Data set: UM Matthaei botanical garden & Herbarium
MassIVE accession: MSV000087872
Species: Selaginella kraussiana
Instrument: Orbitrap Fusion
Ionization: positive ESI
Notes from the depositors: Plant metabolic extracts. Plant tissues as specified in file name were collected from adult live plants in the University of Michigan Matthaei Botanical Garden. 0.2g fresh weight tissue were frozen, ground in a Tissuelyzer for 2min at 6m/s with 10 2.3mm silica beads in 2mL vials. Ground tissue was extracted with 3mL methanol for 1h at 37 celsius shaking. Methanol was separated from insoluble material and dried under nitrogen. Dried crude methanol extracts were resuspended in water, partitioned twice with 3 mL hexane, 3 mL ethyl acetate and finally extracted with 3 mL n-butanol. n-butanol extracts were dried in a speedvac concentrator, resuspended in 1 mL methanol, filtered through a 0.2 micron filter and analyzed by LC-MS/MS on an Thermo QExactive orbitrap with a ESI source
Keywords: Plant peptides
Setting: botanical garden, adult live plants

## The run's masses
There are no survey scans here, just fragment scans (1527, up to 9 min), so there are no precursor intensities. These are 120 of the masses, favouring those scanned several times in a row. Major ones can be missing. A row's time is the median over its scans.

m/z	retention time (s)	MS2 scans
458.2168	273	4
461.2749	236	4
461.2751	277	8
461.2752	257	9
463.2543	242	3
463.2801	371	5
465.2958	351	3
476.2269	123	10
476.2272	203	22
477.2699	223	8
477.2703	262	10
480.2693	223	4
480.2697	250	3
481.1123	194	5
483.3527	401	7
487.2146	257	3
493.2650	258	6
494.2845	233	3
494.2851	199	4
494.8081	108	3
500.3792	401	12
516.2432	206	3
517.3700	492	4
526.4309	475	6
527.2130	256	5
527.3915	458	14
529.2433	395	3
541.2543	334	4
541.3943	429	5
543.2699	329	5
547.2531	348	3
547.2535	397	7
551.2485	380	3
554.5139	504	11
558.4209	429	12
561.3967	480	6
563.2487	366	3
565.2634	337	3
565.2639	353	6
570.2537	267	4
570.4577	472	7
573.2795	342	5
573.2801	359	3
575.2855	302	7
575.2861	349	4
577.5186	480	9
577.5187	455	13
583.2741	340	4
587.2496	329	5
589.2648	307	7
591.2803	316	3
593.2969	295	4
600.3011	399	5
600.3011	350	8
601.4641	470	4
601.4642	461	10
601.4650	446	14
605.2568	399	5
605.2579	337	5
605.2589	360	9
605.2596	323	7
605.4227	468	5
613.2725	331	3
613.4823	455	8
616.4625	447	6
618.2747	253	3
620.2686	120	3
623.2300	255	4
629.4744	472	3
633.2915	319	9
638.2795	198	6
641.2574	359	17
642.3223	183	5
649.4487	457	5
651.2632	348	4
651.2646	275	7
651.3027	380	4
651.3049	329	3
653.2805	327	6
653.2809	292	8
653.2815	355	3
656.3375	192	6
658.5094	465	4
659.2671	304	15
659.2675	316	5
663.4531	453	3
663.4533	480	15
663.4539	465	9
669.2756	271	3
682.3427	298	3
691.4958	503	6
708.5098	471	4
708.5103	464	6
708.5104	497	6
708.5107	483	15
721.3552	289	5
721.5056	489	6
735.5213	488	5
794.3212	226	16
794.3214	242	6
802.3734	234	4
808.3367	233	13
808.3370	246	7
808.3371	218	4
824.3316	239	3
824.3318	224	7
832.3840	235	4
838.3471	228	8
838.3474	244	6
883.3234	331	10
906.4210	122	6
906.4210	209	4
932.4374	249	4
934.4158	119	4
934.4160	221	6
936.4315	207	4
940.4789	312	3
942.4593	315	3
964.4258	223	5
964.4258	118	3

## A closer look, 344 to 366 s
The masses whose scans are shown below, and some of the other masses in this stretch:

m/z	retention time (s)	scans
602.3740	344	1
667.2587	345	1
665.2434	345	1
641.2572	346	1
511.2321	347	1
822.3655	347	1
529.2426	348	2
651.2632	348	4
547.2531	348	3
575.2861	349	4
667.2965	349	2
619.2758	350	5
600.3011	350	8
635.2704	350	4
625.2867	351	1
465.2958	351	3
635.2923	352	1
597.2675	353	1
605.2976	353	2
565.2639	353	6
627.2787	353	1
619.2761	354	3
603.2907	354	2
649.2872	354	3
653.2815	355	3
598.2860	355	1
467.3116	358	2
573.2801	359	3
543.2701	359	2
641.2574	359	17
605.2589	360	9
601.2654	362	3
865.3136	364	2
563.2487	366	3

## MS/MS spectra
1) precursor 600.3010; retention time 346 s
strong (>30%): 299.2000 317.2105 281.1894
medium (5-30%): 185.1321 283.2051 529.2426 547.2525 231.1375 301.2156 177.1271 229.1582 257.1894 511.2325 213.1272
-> Ion C29H46NO12+, likely [M+NH4]+ of C29H42O12; structure open.
Annotated peaks: 177.1271 C12H17O+ | 185.1321 C14H17+ | 213.1272 C15H17O+ | 229.1582 C16H21O+ | 231.1375 C15H19O2+ | 257.1894 C18H25O+ | 281.1894 C20H25O+ | 283.2051 C20H27O+ | 299.2000 C20H27O2+ | 301.2156 C20H29O2+ | 317.2105 C20H29O3+ | 511.2325 C29H35O8+ | 529.2426 C29H37O9+ | 547.2525 C29H39O10+ (loss of 2 H2O + NH3)

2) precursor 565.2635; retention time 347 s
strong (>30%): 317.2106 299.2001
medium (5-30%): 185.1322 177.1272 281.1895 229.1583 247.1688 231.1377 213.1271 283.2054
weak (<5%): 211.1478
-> Elutes with scan 1, and together they fit one molecule, C29H42O12, as [M+NH4]+ there and [M+H-H2O]+ here. The ion is then C29H41O11+.
Annotated peaks: 177.1272 C12H17O+ | 185.1322 C14H17+ | 211.1478 C16H19+ | 213.1271 C15H17O+ | 229.1583 C16H21O+ | 231.1377 C15H19O2+ | 247.1688 C16H23O2+ | 281.1895 C20H25O+ | 283.2054 C20H27O+ | 299.2001 C20H27O2+ | 317.2106 C20H29O3+

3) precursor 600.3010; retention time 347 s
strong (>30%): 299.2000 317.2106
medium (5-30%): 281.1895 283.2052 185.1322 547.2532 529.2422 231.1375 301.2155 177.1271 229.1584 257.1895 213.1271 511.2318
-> Ion C29H46NO12+, likely [M+NH4]+ of C29H42O12; structure open.
Annotated peaks: 177.1271 C12H17O+ | 185.1322 C14H17+ | 213.1271 C15H17O+ | 229.1584 C16H21O+ | 231.1375 C15H19O2+ | 257.1895 C18H25O+ | 281.1895 C20H25O+ | 283.2052 C20H27O+ | 299.2000 C20H27O2+ | 301.2155 C20H29O2+ | 317.2106 C20H29O3+ | 511.2318 C29H35O8+ | 529.2422 C29H37O9+ | 547.2532 C29H39O10+ (loss of 2 H2O + NH3)

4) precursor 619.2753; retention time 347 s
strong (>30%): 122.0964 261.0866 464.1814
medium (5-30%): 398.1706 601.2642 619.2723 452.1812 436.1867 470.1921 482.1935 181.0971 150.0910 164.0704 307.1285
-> Ion C33H39N4O8+, likely [M+H]+ of C33H38N4O8; structure open.
Annotated peaks: 122.0964 C8H12N+ | 150.0910 C9H12NO+ | 164.0704 C9H10NO2+ | 181.0971 C9H13N2O2+ | 261.0866 C13H13N2O4+ | 307.1285 C15H19N2O5+ | 398.1706 C21H24N3O5+ | 436.1867 C24H26N3O5+ | 452.1812 C24H26N3O6+ | 464.1814 C25H26N3O6+ | 470.1921 C24H28N3O7+ | 482.1935 C25H28N3O7+ | 601.2642 C33H37N4O7+ (loss of H2O) | 619.2723 C33H39N4O8+ precursor

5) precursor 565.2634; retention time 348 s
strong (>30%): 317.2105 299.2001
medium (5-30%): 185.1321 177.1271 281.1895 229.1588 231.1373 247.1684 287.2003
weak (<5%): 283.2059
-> Elutes with scan 1, and together they fit one molecule, C29H42O12, as [M+NH4]+ there and [M+H-H2O]+ here. That would make the ion C29H41O11+.
Annotated peaks: 177.1271 C12H17O+ | 185.1321 C14H17+ | 229.1588 C16H21O+ | 231.1373 C15H19O2+ | 247.1684 C16H23O2+ | 281.1895 C20H25O+ | 283.2059 C20H27O+ | 287.2003 C19H27O2+ | 299.2001 C20H27O2+ | 317.2105 C20H29O3+

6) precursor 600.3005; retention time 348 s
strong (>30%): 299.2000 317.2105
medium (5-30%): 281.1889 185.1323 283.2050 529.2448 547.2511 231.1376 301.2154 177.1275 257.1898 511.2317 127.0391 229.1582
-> Ion C29H46NO12+, likely [M+NH4]+ of C29H42O12; structure open.
Annotated peaks: 127.0391 C6H7O3+ | 177.1275 C12H17O+ | 185.1323 C14H17+ | 229.1582 C16H21O+ | 231.1376 C15H19O2+ | 257.1898 C18H25O+ | 281.1889 C20H25O+ | 283.2050 C20H27O+ | 299.2000 C20H27O2+ | 301.2154 C20H29O2+ | 317.2105 C20H29O3+ | 511.2317 C29H35O8+ | 529.2448 C29H37O9+

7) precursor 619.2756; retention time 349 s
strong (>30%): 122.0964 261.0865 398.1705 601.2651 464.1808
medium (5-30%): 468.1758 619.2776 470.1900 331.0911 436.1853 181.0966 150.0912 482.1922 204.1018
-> Ion C33H39N4O8+, likely [M+H]+ of C33H38N4O8; structure open.
Annotated peaks: 122.0964 C8H12N+ | 150.0912 C9H12NO+ | 181.0966 C9H13N2O2+ | 204.1018 C12H14NO2+ | 261.0865 C13H13N2O4+ | 331.0911 C16H15N2O6+ | 398.1705 C21H24N3O5+ | 436.1853 C24H26N3O5+ | 464.1808 C25H26N3O6+ | 468.1758 C24H26N3O7+ | 482.1922 C25H28N3O7+ | 601.2651 C33H37N4O7+ (loss of H2O) | 619.2776 C33H39N4O8+ precursor

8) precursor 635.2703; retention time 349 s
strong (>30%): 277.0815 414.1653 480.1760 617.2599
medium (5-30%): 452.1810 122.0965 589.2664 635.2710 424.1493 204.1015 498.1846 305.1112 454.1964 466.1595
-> Formula candidates: C31H38F3N4O7+, score 0.80; C33H39N4O9+, score 0.20. Top candidate: [M+H]+ of C31H37F3N4O7. Assuming C31H38F3N4O7+: fragment formulas: 617.2599 C31H36F3N4O6+, 589.2664 C30H36F3N4O5+, 204.1015 C12H14NO2+, 122.0965 C8H12N+. Neutral losses: H2O to 617.2599, CH2O2 to 589.2664.

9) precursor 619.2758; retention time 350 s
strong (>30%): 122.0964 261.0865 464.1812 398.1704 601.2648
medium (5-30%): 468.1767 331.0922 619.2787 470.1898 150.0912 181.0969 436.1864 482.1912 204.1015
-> Ion C33H39N4O8+, likely [M+H]+ of C33H38N4O8; structure open.
Annotated peaks: 122.0964 C8H12N+ | 150.0912 C9H12NO+ | 181.0969 C9H13N2O2+ | 204.1015 C12H14NO2+ | 261.0865 C13H13N2O4+ | 331.0922 C16H15N2O6+ | 398.1704 C21H24N3O5+ | 436.1864 C24H26N3O5+ | 464.1812 C25H26N3O6+ | 468.1767 C24H26N3O7+ | 482.1912 C25H28N3O7+ | 601.2648 C33H37N4O7+ (loss of H2O) | 619.2787 C33H39N4O8+ precursor

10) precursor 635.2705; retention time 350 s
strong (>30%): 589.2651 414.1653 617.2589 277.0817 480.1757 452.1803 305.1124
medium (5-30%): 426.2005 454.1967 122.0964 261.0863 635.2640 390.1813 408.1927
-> Formula candidates: C31H38F3N4O7+, score 0.78; C33H39N4O9+, score 0.21. Top candidate: [M+H]+ of C31H37F3N4O7. Assuming C31H38F3N4O7+: assigned ions: 617.2589 C31H36F3N4O6+, 589.2651 C30H36F3N4O5+, 261.0863 C13H13N2O4+, 122.0964 C8H12N+. Neutral losses: H2O to 617.2589, CH2O2 to 589.2651.

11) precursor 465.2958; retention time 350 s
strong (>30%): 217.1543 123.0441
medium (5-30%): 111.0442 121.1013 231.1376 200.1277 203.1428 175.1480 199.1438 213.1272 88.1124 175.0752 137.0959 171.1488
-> Formula candidates: C25H41N2O6+, score 0.47. Low-mass fragments fit 121.1013 C9H13+, 111.0442 C6H7O2+, 88.1124 C5H14N+.

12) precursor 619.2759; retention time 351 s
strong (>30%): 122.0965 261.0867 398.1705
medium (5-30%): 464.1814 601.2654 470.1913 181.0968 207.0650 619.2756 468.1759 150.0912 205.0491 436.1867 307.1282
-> Ion C33H39N4O8+, likely [M+H]+ of C33H38N4O8; structure open.
Annotated peaks: 122.0965 C8H12N+ | 150.0912 C9H12NO+ | 181.0968 C9H13N2O2+ | 205.0491 C11H9O4+ | 207.0650 C11H11O4+ | 261.0867 C13H13N2O4+ | 307.1282 C15H19N2O5+ | 398.1705 C21H24N3O5+ | 436.1867 C24H26N3O5+ | 464.1814 C25H26N3O6+ | 468.1759 C24H26N3O7+ | 470.1913 C24H28N3O7+ | 601.2654 C33H37N4O7+ (loss of H2O) | 619.2756 C33H39N4O8+ precursor

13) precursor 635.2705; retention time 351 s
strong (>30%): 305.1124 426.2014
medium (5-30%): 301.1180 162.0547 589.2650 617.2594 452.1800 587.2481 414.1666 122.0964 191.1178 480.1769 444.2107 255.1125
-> Formula candidates: C31H38F3N4O7+, score 0.78; C33H39N4O9+, score 0.21. Top candidate: [M+H]+ of C31H37F3N4O7. Assuming C31H38F3N4O7+: fragments: 617.2594 C31H36F3N4O6+, 589.2650 C30H36F3N4O5+, 587.2481 C30H34F3N4O5+, 301.1180 C16H17N2O4+, 255.1125 C15H15N2O2+, 191.1178 C11H15N2O+, 162.0547 C9H8NO2+, 122.0964 C8H12N+. Neutral losses: H2O to 617.2594, CH2O2 to 589.2650.

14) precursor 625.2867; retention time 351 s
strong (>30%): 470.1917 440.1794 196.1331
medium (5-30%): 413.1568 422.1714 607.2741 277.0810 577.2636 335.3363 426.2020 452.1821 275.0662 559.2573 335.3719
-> Ion formula C29H46NaO13+; adduct and structure open. This scan alone may not settle the call.

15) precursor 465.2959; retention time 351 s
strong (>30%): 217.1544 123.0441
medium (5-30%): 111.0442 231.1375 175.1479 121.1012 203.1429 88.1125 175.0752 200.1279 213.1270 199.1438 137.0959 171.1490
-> Formula candidates: C25H41N2O6+, score 0.50. Low-mass fragments fit 121.1012 C9H13+, 111.0442 C6H7O2+, 88.1125 C5H14N+.

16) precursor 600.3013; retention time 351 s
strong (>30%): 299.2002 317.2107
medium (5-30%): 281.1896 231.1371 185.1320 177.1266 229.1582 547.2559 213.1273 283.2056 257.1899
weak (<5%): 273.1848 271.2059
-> Ion C29H46NO12+, likely [M+NH4]+ of C29H42O12; structure open.
Annotated peaks: 177.1266 C12H17O+ | 185.1320 C14H17+ | 213.1273 C15H17O+ | 229.1582 C16H21O+ | 231.1371 C15H19O2+ | 257.1899 C18H25O+ | 271.2059 C19H27O+ | 273.1848 C18H25O2+ | 281.1896 C20H25O+ | 283.2056 C20H27O+ | 299.2002 C20H27O2+ | 317.2107 C20H29O3+ | 547.2559 C29H39O10+ (loss of 2 H2O + NH3)

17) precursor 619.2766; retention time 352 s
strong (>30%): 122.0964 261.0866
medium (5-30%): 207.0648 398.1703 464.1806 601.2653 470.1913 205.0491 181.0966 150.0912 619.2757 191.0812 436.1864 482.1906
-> Ion C33H39N4O8+, likely [M+H]+ of C33H38N4O8; structure open.
Annotated peaks: 122.0964 C8H12N+ | 150.0912 C9H12NO+ | 181.0966 C9H13N2O2+ | 191.0812 C10H11N2O2+ | 205.0491 C11H9O4+ | 207.0648 C11H11O4+ | 261.0866 C13H13N2O4+ | 398.1703 C21H24N3O5+ | 436.1864 C24H26N3O5+ | 464.1806 C25H26N3O6+ | 470.1913 C24H28N3O7+ | 482.1906 C25H28N3O7+ | 601.2653 C33H37N4O7+ (loss of H2O) | 619.2757 C33H39N4O8+ precursor

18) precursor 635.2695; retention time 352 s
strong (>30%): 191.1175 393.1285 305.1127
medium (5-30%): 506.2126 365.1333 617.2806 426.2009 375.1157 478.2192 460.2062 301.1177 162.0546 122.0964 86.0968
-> Low-mass fragments fit 122.0964 C8H12N+, 86.0968 C5H12N+.

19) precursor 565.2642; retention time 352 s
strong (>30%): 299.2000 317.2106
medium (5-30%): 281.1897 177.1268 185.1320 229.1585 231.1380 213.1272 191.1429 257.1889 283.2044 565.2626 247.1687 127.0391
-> Appears at about the same time as scan 1, and together they fit one molecule, C29H42O12, as [M+NH4]+ there and [M+H-H2O]+ here. So this ion is probably C29H41O11+.
Annotated peaks: 127.0391 C6H7O3+ | 177.1268 C12H17O+ | 185.1320 C14H17+ | 191.1429 C13H19O+ | 213.1272 C15H17O+ | 229.1585 C16H21O+ | 231.1380 C15H19O2+ | 247.1687 C16H23O2+ | 257.1889 C18H25O+ | 281.1897 C20H25O+ | 299.2000 C20H27O2+ | 317.2106 C20H29O3+ | 565.2626 C29H41O11+ precursor

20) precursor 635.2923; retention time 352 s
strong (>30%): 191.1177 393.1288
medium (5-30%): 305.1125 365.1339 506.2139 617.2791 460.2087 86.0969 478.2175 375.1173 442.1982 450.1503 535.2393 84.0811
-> Formula candidates: C30H43N4O11+, score 0.34. Low-mass fragments fit 86.0969 C5H12N+, 84.0811 C5H10N+. Commonly read as 86.0969 (leucine or isoleucine immonium), though other structures fit.

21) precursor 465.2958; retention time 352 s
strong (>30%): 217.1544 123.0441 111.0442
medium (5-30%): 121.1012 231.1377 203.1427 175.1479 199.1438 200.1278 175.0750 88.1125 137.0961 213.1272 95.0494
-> Formula candidates: C25H41N2O6+, score 0.50. Low-mass fragments fit 121.1012 C9H13+, 111.0442 C6H7O2+, 95.0494 C6H7O+, 88.1125 C5H14N+.

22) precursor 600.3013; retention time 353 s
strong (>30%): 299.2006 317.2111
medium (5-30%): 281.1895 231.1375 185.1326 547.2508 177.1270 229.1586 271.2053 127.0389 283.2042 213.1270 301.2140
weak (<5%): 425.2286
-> Ion C29H46NO12+, likely [M+NH4]+ of C29H42O12; structure open.
Annotated peaks: 127.0389 C6H7O3+ | 177.1270 C12H17O+ | 185.1326 C14H17+ | 213.1270 C15H17O+ | 229.1586 C16H21O+ | 231.1375 C15H19O2+ | 271.2053 C19H27O+ | 281.1895 C20H25O+ | 299.2006 C20H27O2+ | 317.2111 C20H29O3+

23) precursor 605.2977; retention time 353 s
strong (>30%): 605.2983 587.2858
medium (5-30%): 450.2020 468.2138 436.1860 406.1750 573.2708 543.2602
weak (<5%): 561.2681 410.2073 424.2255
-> Ion C33H41N4O7+, likely [M+H]+ of C33H40N4O7; structure open. Likely class: Tetrapyrroles and derivatives.
Annotated peaks: 406.1750 C23H24N3O4+ | 410.2073 C23H28N3O4+ | 436.1860 C24H26N3O5+ | 450.2020 C25H28N3O5+ | 468.2138 C25H30N3O6+ | 543.2602 C31H35N4O5+ (loss of C2H6O2) | 573.2708 C32H37N4O6+ (loss of CH4O) | 587.2858 C33H39N4O6+ (loss of H2O) | 605.2983 C33H41N4O7+ precursor

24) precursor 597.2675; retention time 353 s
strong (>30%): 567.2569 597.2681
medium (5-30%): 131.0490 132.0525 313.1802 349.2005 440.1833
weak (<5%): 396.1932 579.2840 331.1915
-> Formula candidates: C27H42N4O9P+, score 0.17. Neutral losses: CH2O to 567.2569.

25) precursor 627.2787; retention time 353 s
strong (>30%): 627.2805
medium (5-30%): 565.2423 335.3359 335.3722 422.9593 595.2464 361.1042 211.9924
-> Comes out with scan 23, and together they fit one molecule, C33H40N4O7, as [M+H]+ there and [M+Na]+ here. The ion is then C33H40N4NaO7+.

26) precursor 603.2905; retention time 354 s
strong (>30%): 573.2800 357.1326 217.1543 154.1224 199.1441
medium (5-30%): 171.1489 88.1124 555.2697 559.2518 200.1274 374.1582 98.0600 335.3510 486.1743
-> Formula candidates: C31H43N2O10+, score 0.10. Neutral losses: CH2O to 573.2800. Low-mass fragments fit 88.1124 C5H14N+.

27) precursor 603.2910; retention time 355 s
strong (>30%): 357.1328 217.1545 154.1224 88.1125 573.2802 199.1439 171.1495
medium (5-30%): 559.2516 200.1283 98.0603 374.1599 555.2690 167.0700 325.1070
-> Formula candidates: C31H43N2O10+, score 0.14. Neutral losses: CH2O to 573.2802. Low-mass fragments fit 171.1495 C9H19N2O+, 98.0603 C5H8NO+, 88.1125 C5H14N+.

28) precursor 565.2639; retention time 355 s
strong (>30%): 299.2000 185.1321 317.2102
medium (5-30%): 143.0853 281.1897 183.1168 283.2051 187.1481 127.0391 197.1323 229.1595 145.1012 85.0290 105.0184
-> Elutes with scan 1, and the two masses fit one molecule, C29H42O12, as [M+NH4]+ there and [M+H-H2O]+ here. The ion is then C29H41O11+.
Annotated peaks: 85.0290 C4H5O2+ | 105.0184 C3H5O4+ | 127.0391 C6H7O3+ | 143.0853 C11H11+ | 145.1012 C11H13+ | 183.1168 C14H15+ | 185.1321 C14H17+ | 187.1481 C14H19+ | 197.1323 C15H17+ | 229.1595 C16H21O+ | 281.1897 C20H25O+ | 283.2051 C20H27O+ | 299.2000 C20H27O2+ | 317.2102 C20H29O3+

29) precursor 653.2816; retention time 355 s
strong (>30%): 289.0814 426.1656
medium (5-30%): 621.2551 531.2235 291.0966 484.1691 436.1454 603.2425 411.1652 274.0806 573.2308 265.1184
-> Formula C36H39F3N2O6 ([M+H]+), rings plus double bonds: 17. No structure assigned.
Annotated peaks: 426.1656 C28H22F2NO+ | 603.2425 C35H35F2NO6+• | 621.2551 C35H36F3N2O5+ (loss of CH4O)

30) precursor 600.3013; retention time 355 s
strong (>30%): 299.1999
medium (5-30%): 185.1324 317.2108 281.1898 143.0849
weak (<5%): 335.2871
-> Ion C29H46NO12+, likely [M+NH4]+ of C29H42O12; structure open.
Annotated peaks: 143.0849 C11H11+ | 185.1324 C14H17+ | 281.1898 C20H25O+ | 299.1999 C20H27O2+ | 317.2108 C20H29O3+

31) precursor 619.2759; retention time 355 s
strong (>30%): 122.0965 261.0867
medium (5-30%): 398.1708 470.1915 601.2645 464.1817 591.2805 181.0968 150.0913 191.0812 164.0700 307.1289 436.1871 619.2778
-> Ion C33H39N4O8+, likely [M+H]+ of C33H38N4O8; structure open.
Annotated peaks: 122.0965 C8H12N+ | 150.0913 C9H12NO+ | 164.0700 C9H10NO2+ | 181.0968 C9H13N2O2+ | 191.0812 C10H11N2O2+ | 261.0867 C13H13N2O4+ | 307.1289 C15H19N2O5+ | 398.1708 C21H24N3O5+ | 436.1871 C24H26N3O5+ | 464.1817 C25H26N3O6+ | 470.1915 C24H28N3O7+ | 591.2805 C32H39N4O7+ (loss of CO) | 601.2645 C33H37N4O7+ (loss of H2O) | 619.2778 C33H39N4O8+ precursor

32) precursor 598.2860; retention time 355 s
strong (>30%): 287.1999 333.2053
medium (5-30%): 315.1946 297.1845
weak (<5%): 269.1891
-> Ion C29H44NO12+, likely [M+NH4]+ of C29H40O12; structure open.
Annotated peaks: 269.1891 C19H25O+ | 287.1999 C19H27O2+ | 297.1845 C20H25O2+ | 315.1946 C20H27O3+ | 333.2053 C20H29O4+

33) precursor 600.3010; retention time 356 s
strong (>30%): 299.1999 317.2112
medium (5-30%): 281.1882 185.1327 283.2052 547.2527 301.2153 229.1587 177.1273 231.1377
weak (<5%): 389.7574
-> Ion C29H46NO12+, likely [M+NH4]+ of C29H42O12; structure open.
Annotated peaks: 177.1273 C12H17O+ | 185.1327 C14H17+ | 229.1587 C16H21O+ | 231.1377 C15H19O2+ | 283.2052 C20H27O+ | 299.1999 C20H27O2+ | 301.2153 C20H29O2+ | 317.2112 C20H29O3+ | 547.2527 C29H39O10+ (loss of 2 H2O + NH3)

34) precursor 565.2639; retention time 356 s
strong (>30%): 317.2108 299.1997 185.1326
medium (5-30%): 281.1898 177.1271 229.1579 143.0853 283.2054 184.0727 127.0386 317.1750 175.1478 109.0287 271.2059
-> Elutes with scan 1, and the two masses fit one molecule, C29H42O12, as [M+NH4]+ there and [M+H-H2O]+ here. So this ion is probably C29H41O11+.
Annotated peaks: 109.0287 C6H5O2+ | 127.0386 C6H7O3+ | 143.0853 C11H11+ | 175.1478 C13H19+ | 177.1271 C12H17O+ | 185.1326 C14H17+ | 229.1579 C16H21O+ | 271.2059 C19H27O+ | 281.1898 C20H25O+ | 283.2054 C20H27O+ | 299.1997 C20H27O2+ | 317.1750 C19H25O4+ | 317.2108 C20H29O3+

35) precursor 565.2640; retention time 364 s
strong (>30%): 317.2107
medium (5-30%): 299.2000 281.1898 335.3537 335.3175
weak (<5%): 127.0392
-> This mass peaks at the same time as that of scan 1, and the two masses fit one molecule, C29H42O12, as [M+NH4]+ there and [M+H-H2O]+ here. So this ion is probably C29H41O11+.
Annotated peaks: 127.0392 C6H7O3+ | 281.1898 C20H25O+ | 299.2000 C20H27O2+ | 317.2107 C20H29O3+

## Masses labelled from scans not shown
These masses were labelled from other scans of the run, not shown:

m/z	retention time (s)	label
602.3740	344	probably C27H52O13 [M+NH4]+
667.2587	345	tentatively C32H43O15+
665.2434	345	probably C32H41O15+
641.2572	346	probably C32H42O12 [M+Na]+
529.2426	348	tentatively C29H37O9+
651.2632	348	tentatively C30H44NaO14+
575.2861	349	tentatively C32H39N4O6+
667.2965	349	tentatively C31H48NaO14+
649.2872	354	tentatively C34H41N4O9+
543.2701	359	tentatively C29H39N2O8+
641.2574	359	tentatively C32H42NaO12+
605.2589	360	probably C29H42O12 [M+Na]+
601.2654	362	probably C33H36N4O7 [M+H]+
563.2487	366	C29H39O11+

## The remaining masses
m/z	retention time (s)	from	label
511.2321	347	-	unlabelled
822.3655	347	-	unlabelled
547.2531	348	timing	probably [M+H-2H2O]+ of the molecule that gives 600.3011 (C29H42O12)
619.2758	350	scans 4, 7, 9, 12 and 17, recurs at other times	probably C33H38N4O8 [M+H]+ (perhaps background, or a peak's tail)
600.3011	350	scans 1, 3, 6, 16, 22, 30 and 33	probably C29H42O12 [M+NH4]+
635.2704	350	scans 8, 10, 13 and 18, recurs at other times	unlabelled (perhaps background, or a peak's tail)
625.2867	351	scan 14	probably C29H46NaO13+
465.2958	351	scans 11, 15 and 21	unlabelled
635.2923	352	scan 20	unlabelled
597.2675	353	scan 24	unlabelled
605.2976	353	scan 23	probably C33H40N4O7 [M+H]+
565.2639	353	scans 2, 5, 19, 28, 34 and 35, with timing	probably [M+H-H2O]+ of the molecule that gives 600.3011 (C29H42O12)
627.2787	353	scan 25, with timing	probably [M+Na]+ of the molecule that gives 605.2976 (C33H40N4O7)
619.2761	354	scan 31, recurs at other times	probably C33H38N4O8 [M+H]+ (perhaps background, or a peak's tail)
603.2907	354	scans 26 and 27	unlabelled
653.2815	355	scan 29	probably C36H39F3N2O6 [M+H]+
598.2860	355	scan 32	probably C29H40O12 [M+NH4]+
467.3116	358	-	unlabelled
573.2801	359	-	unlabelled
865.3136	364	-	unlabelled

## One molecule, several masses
- At 350 s, 3 masses probably come from one molecule, C29H42O12: 600.3011 [M+NH4]+, 565.2639 [M+H-H2O]+ and 547.2531 [M+H-2H2O]+.
- At 353 s, 2 masses probably come from one molecule, C33H40N4O7: 605.2976 [M+H]+ and 627.2787 [M+Na]+.